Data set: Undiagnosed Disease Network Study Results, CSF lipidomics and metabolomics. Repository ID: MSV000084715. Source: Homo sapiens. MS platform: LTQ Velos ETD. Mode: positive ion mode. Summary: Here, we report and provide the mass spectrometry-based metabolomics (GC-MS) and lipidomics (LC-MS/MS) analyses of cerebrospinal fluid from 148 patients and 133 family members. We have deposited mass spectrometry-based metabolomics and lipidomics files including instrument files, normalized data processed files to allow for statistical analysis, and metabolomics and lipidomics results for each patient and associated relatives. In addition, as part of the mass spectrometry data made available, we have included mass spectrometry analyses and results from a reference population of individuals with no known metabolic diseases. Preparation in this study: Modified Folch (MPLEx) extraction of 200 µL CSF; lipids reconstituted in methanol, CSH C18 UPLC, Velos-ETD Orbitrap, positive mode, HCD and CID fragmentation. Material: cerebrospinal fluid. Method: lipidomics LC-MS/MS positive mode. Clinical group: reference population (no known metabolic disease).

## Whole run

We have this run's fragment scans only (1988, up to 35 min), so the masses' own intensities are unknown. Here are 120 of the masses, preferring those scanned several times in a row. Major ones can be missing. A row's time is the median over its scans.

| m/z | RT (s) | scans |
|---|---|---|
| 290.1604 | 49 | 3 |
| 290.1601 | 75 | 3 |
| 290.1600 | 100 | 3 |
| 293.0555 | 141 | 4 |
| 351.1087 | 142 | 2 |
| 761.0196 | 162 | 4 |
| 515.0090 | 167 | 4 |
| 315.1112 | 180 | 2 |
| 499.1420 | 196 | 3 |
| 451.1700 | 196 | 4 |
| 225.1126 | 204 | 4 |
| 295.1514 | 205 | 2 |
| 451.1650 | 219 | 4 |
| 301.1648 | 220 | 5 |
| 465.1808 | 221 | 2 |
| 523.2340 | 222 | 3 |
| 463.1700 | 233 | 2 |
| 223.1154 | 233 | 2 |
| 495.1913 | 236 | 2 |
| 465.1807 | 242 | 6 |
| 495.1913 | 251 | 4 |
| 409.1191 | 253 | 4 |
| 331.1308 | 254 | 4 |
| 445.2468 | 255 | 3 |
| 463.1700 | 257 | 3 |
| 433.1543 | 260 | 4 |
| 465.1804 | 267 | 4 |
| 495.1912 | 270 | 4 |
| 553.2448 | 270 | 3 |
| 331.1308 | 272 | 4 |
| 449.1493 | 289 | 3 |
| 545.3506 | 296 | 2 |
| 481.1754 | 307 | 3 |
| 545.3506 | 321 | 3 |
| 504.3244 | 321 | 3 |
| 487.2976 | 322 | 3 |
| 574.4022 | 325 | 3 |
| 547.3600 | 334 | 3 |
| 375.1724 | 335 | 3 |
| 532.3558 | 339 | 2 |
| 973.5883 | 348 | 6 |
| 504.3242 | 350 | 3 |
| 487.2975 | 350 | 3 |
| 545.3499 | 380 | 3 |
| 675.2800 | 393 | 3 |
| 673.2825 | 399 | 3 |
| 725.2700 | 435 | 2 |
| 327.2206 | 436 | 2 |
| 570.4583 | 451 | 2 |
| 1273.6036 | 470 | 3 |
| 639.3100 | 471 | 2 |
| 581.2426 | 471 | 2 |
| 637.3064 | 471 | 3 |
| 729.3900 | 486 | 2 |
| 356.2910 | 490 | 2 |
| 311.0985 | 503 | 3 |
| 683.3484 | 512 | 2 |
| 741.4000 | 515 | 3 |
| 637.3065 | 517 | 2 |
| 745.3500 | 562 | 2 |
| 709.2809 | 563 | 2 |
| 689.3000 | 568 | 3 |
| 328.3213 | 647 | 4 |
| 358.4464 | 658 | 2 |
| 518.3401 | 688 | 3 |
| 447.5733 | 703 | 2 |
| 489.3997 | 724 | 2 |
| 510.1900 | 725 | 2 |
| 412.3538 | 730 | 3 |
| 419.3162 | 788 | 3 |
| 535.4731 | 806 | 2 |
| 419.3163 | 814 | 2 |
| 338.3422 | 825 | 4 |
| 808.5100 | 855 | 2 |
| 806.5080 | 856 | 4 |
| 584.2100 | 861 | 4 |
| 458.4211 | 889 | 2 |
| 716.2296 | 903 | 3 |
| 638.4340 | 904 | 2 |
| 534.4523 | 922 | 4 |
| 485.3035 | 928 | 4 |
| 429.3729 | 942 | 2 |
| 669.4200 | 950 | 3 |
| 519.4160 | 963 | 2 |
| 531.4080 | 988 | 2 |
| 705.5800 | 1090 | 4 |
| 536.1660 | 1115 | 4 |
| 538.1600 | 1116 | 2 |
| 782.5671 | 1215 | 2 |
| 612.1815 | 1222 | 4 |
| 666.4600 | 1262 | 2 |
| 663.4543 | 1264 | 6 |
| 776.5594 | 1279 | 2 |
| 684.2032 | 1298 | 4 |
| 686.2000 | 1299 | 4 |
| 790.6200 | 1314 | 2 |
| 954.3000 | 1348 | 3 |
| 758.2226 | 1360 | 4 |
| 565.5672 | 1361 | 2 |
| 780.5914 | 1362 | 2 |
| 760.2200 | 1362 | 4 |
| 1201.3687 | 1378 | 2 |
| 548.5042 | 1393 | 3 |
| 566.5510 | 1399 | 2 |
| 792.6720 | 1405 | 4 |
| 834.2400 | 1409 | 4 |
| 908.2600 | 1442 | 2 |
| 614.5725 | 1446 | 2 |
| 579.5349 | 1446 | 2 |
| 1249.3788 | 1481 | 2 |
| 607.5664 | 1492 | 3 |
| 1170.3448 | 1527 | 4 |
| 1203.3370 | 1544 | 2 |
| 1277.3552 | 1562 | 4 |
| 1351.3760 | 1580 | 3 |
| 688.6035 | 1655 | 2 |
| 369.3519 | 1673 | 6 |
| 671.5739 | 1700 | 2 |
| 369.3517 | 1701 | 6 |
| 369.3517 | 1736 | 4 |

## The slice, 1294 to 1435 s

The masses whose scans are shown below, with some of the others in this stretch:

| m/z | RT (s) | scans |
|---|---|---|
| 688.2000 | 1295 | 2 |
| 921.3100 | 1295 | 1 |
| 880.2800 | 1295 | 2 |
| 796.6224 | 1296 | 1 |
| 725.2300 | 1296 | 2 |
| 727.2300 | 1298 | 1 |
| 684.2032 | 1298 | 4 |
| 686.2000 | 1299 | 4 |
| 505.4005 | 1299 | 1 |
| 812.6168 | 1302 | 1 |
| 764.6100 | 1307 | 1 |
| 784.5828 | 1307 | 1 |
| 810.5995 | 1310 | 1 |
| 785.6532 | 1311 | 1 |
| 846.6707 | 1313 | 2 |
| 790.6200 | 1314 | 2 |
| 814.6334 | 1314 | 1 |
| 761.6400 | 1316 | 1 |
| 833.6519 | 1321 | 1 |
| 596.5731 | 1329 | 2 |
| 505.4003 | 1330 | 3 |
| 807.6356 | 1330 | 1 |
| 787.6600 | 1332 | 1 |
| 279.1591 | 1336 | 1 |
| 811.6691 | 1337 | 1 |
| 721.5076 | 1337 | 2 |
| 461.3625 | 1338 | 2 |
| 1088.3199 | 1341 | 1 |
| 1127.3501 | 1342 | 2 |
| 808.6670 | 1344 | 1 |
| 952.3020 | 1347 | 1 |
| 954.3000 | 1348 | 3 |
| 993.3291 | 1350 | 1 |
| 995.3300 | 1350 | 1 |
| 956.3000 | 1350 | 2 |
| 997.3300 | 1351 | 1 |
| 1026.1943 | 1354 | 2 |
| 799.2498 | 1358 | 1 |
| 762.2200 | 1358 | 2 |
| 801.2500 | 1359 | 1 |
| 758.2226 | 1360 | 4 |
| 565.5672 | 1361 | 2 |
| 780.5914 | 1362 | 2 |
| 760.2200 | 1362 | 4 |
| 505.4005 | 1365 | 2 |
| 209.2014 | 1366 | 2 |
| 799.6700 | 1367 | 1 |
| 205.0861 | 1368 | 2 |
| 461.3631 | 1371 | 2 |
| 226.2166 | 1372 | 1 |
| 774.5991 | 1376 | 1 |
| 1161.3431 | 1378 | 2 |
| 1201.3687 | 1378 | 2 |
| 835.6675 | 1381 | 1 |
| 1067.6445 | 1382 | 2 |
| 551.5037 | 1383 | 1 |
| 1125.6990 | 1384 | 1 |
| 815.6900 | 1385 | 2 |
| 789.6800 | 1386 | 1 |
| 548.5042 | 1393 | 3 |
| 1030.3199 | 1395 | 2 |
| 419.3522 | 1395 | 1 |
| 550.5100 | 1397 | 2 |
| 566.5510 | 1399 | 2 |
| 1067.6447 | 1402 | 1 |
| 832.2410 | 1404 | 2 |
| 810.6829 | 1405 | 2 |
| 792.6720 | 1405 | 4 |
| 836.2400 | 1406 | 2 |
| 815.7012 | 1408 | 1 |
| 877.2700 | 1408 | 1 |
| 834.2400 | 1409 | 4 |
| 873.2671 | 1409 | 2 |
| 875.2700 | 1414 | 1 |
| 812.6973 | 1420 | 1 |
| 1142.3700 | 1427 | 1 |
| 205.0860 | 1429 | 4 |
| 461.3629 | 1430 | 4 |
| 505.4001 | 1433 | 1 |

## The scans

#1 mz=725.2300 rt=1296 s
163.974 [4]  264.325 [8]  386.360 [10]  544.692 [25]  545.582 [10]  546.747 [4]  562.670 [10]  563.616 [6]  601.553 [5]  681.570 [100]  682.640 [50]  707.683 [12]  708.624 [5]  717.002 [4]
Ion formula probably C33H41O18+. This scan alone may not settle the call. Some main peaks are unassigned, so the spectrum may be mixed.

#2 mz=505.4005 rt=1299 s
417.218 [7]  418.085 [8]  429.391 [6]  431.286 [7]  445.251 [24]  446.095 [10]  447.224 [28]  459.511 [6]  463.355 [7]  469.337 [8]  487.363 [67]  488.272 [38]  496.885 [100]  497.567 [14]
Ion formula probably C30H53N2O4+. This scan alone may not settle the call.

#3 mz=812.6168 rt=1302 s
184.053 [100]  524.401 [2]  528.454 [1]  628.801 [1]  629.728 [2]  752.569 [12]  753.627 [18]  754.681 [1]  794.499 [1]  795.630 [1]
Ion C46H87NO8P+, likely [M+H]+ of C46H86NO8P; structure open. Confidence 0.86. Class: Glycerophospholipids. This scan alone may not settle the call.

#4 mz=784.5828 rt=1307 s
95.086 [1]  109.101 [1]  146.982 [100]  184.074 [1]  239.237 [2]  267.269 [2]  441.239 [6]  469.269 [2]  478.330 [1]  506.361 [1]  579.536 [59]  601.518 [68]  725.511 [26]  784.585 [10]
Ion formula probably C42H84NNaO8P+. Confidence 0.63. Class: Glycerophospholipids.
Annotated peaks:
146.982 C2H5NaO4P+
441.239 C21H39NaO6P+
579.536 C37H71O4+
601.518 C37H70NaO4+
725.511 C39H75NaO8P+ (loss of C3H9N)
784.585 precursor

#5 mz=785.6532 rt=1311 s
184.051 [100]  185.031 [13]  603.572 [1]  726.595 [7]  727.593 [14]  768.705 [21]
Likely the lipid SM 40:2;O2 (C45H89N2O6P, [M+H]+). This scan alone may not settle the call. Confidence 0.88.

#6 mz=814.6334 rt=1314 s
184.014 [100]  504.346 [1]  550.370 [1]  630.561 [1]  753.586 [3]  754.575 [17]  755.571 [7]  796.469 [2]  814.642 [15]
Ion formula probably C46H89NO8P+. This scan alone may not settle the call. Confidence 0.80.
Annotated peaks:
754.575 C43H81NO7P+ (loss of C3H8O)
814.642 precursor

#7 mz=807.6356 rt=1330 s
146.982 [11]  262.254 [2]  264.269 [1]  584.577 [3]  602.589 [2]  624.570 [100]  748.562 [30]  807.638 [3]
Tentatively the lipid SM 40:2;O2 (C45H89N2O6P, [M+Na]+). Confidence 0.51.
Annotated peaks:
146.982 C2H5NaO4P+
748.562 C42H80NNaO6P+ (loss of C3H9N)
807.638 precursor

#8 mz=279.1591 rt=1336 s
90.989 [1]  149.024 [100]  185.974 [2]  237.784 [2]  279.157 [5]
Ion C16H23O4+, likely [M+H]+ of C16H22O4; structure open. Confidence 0.83. Class: Benzene and substituted derivatives.
Annotated peaks:
149.024 C8H5O3+
279.157 precursor

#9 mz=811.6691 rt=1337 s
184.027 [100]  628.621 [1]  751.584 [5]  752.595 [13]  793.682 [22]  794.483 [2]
Ion formula probably C47H92N2O6P+. This scan alone may not settle the call.

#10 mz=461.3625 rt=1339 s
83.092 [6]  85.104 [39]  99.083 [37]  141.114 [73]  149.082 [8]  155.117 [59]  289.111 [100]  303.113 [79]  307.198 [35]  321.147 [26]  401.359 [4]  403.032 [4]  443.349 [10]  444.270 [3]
Ion formula probably C29H49O4+. This scan alone may not settle the call. Some main peaks are unassigned, so the spectrum may be mixed.

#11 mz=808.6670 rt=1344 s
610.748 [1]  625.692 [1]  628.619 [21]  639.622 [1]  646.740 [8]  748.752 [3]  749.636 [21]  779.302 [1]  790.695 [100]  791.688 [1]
Ion formula C48H90NO8+; adduct and structure open. This scan alone may not settle the call. Some main peaks are unassigned, so the spectrum may be mixed.

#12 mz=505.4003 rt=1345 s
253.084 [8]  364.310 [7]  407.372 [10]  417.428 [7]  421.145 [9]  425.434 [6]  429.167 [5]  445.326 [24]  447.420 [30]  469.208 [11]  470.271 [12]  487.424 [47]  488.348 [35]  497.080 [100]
Ion formula probably C30H53N2O4+. This scan alone may not settle the call.

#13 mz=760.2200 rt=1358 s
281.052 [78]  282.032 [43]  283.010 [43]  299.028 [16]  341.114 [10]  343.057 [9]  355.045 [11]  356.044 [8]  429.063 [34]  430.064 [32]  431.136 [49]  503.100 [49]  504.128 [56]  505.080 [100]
Likely siloxane background ion. This scan alone may not settle the call. Confidence 0.93.

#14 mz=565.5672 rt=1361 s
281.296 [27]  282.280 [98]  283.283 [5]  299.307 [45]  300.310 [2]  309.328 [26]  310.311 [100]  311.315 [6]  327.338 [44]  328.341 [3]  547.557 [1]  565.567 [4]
[M+H]+ of C36H72N2O2; probably N-[2-(hexadecanoylamino)ethyl]octadecanamide, CCCCCCCCCCCCCCCCCC(=O)NCCNC(=O)CCCCCCCCCCCCCCC or a near isomer. Confidence 0.73. Class: Fatty Acyls.
Annotated peaks:
281.296 C18H37N2+
282.280 C18H36NO+
299.307 C18H39N2O+
309.328 C20H41N2+
310.311 C20H40NO+
327.338 C20H43N2O+
565.567 precursor

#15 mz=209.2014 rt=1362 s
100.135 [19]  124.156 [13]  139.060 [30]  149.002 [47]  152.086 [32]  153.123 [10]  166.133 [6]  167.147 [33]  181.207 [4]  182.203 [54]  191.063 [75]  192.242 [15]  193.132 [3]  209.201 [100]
Ion formula C13H25N2+; adduct and structure open. This scan alone may not settle the call.

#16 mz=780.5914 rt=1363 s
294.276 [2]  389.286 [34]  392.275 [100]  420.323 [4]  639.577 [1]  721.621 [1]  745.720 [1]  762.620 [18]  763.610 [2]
Ion formula probably C45H83NO7P+. This scan alone may not settle the call.

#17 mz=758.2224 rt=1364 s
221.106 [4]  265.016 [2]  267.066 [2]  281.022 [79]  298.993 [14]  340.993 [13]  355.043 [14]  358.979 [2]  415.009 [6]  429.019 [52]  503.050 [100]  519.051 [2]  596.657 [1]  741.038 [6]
Likely siloxane background ion. This scan alone may not settle the call. Confidence 0.93.

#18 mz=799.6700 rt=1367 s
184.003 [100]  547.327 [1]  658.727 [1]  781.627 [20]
Ion formula probably C46H92N2O6P+.

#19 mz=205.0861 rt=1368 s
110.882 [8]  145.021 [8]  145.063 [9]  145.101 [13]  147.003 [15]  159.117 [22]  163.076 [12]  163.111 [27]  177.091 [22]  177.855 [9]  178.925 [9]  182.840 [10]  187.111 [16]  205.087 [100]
Ion formula probably C12H13O3+. This scan alone may not settle the call.

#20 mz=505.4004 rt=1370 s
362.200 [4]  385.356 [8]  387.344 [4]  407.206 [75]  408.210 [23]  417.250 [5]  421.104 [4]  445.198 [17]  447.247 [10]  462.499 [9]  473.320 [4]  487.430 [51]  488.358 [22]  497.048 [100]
Ion formula probably C30H53N2O4+. This scan alone may not settle the call. Some main peaks are unassigned, so the spectrum may be mixed.

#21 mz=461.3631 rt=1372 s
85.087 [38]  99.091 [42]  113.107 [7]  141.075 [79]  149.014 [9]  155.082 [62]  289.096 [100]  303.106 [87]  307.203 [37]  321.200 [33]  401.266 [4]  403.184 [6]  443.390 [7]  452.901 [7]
Ion formula C29H49O4+; adduct and structure open. This scan alone may not settle the call. Some main peaks are unassigned, so the spectrum may be mixed.

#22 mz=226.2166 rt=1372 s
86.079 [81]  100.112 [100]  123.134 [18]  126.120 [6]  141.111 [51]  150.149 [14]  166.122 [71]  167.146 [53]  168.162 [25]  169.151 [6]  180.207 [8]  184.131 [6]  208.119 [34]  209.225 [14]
Ion formula probably C14H28NO+.

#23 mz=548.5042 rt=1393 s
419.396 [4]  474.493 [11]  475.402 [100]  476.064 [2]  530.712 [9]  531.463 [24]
Ion formula C35H66NO3+; adduct and structure open. This scan alone may not settle the call.

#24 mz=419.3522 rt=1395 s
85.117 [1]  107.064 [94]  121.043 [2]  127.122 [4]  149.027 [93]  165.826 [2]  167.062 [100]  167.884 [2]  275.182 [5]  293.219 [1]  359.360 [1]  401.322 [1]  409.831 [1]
Ion formula probably C27H47O3+. This scan alone may not settle the call. Some main peaks are unassigned, so the spectrum may be mixed.

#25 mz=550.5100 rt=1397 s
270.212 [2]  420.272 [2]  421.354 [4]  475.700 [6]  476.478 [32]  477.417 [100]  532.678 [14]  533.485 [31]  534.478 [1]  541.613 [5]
Ion formula probably C35H66NO3+. What was isolated is the M+2 isotope of that ion. Confidence 0.66.

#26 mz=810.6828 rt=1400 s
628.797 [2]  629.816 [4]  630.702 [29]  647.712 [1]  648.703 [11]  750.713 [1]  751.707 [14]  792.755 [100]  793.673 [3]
Ion formula C48H92NO8+; adduct and structure open. This scan alone may not settle the call. Some main peaks are unassigned, so the spectrum may be mixed.

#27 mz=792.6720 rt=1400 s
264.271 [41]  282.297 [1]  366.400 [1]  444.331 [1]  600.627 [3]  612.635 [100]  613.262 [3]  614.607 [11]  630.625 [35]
Ion formula probably C48H90NO7+.

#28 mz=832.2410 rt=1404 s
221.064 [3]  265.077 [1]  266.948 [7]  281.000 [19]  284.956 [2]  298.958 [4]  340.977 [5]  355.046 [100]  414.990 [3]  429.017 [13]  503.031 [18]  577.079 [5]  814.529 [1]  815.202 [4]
Likely siloxane background ion. This scan alone may not settle the call. Confidence 0.93.

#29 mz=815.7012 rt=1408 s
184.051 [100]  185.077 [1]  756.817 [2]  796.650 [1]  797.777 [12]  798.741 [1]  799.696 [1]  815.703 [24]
Ion formula probably C47H96N2O6P+. This scan alone may not settle the call.

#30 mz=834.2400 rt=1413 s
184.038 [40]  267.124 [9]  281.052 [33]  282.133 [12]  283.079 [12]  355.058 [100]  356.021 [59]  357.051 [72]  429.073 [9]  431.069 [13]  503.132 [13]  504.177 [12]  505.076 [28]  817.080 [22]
Likely siloxane background ion. This scan alone may not settle the call. Confidence 0.93.

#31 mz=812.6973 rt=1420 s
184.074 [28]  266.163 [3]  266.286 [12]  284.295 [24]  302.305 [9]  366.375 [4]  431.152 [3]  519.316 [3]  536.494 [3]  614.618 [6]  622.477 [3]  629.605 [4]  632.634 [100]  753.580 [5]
Tentatively the lipid HexCer 42:1;O2 (C48H93NO8, [M+H]+). Confidence 0.61.
Annotated peaks:
284.295 C18H38NO+
632.634 C42H82NO2+

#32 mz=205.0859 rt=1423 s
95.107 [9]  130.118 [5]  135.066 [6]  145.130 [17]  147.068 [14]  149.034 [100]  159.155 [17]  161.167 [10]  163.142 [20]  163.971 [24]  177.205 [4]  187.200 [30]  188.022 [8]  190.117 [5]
Ion formula probably C12H13O3+. This scan alone may not settle the call. Some main peaks are unassigned, so the spectrum may be mixed.

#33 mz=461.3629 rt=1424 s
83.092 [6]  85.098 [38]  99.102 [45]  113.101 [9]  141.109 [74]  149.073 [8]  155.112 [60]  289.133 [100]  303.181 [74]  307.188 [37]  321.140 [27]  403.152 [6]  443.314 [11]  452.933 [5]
Ion formula probably C29H49O4+. This scan alone may not settle the call. Some main peaks are unassigned, so the spectrum may be mixed.

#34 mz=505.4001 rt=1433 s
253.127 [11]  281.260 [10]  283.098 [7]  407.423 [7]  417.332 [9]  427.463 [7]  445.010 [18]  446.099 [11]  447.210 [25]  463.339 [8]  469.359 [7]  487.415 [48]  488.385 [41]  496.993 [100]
Ion formula probably C30H53N2O4+. This scan alone may not settle the call.

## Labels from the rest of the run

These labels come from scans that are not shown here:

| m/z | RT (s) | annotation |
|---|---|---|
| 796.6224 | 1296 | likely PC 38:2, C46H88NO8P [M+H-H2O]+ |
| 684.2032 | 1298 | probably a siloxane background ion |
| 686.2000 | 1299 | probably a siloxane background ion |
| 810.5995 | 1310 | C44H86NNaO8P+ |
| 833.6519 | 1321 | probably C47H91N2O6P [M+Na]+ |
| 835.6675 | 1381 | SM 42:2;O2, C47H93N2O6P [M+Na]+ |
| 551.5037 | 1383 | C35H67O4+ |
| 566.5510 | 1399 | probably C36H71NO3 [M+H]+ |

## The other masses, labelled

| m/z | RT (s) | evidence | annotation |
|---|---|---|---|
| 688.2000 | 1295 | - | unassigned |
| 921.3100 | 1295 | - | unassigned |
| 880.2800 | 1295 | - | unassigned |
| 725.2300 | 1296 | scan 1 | tentatively C33H41O18+ (the spectrum may be mixed) |
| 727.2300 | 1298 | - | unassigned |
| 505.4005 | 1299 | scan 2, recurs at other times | tentatively C30H53N2O4+ (perhaps background, or a peak's tail) |
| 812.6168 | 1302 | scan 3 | probably C46H86NO8P [M+H]+ |
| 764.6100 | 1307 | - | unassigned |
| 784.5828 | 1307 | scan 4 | tentatively C42H84NNaO8P+ |
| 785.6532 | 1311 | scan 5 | likely SM 40:2;O2, C45H89N2O6P [M+H]+ |
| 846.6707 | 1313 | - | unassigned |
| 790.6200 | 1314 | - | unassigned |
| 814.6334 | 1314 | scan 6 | tentatively C46H89NO8P+ |
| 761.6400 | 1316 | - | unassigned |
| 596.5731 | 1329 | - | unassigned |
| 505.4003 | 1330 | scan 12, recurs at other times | tentatively C30H53N2O4+ (perhaps background, or a peak's tail) |
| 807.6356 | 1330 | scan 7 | tentatively SM 40:2;O2, C45H89N2O6P [M+Na]+ |
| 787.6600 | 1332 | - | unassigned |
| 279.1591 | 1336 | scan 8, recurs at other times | probably C16H22O4 [M+H]+ (perhaps background, or a peak's tail) |
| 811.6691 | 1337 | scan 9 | tentatively C47H92N2O6P+ |
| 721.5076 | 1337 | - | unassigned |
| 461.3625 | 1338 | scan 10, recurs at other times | tentatively C29H49O4+ (the spectrum may be mixed) (perhaps background, or a peak's tail) |
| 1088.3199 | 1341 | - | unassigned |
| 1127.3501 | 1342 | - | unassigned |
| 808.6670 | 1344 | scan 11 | probably C48H90NO8+ (the spectrum may be mixed) |
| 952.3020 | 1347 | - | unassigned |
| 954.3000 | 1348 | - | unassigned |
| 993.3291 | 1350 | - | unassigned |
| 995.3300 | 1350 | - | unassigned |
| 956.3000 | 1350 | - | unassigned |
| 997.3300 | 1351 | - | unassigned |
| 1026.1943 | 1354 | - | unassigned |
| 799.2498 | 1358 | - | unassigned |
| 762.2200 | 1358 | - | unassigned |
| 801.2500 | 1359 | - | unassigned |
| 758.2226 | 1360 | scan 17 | probably a siloxane background ion |
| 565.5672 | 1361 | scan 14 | likely N-[2-(hexadecanoylamino)ethyl]octadecanamide or an isomer, C36H72N2O2 [M+H]+, usually a lab contaminant |
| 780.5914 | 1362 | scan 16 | tentatively C45H83NO7P+ |
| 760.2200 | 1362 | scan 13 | probably a siloxane background ion |
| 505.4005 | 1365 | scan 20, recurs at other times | tentatively C30H53N2O4+ (the spectrum may be mixed) (perhaps background, or a peak's tail) |
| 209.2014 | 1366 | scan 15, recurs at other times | probably C13H25N2+ (perhaps background, or a peak's tail) |
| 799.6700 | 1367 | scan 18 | tentatively C46H92N2O6P+ |
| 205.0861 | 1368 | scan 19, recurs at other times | tentatively C12H13O3+ (perhaps background, or a peak's tail) |
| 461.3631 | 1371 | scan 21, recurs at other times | probably C29H49O4+ (the spectrum may be mixed) (perhaps background, or a peak's tail) |
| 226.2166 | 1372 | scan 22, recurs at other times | tentatively C14H28NO+ (perhaps background, or a peak's tail) |
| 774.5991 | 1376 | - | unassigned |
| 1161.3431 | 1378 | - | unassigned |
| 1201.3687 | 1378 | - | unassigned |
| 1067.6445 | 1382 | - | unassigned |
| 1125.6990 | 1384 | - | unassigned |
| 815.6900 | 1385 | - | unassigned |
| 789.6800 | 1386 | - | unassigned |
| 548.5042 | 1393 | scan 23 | probably C35H66NO3+ |
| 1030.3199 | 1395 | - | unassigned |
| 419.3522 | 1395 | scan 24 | tentatively C27H47O3+ (the spectrum may be mixed) |
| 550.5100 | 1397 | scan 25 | perhaps an isotope peak of C35H66NO3+ |
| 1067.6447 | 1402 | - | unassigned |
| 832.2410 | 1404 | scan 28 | probably a siloxane background ion |
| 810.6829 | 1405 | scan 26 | probably C48H92NO8+ (the spectrum may be mixed) |
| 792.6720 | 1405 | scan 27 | tentatively C48H90NO7+ |
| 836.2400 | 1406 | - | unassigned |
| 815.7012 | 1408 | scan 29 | tentatively C47H96N2O6P+ |
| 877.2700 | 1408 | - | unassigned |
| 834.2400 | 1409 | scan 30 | probably a siloxane background ion |
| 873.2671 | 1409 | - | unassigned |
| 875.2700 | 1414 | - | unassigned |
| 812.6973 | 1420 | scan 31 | tentatively HexCer 42:1;O2, C48H93NO8 [M+H]+ |
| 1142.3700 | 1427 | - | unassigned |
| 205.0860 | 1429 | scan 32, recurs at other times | tentatively C12H13O3+ (the spectrum may be mixed) (perhaps background, or a peak's tail) |
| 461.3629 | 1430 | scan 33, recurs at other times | tentatively C29H49O4+ (the spectrum may be mixed) (perhaps background, or a peak's tail) |
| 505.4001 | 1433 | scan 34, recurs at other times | tentatively C30H53N2O4+ (perhaps background, or a peak's tail) |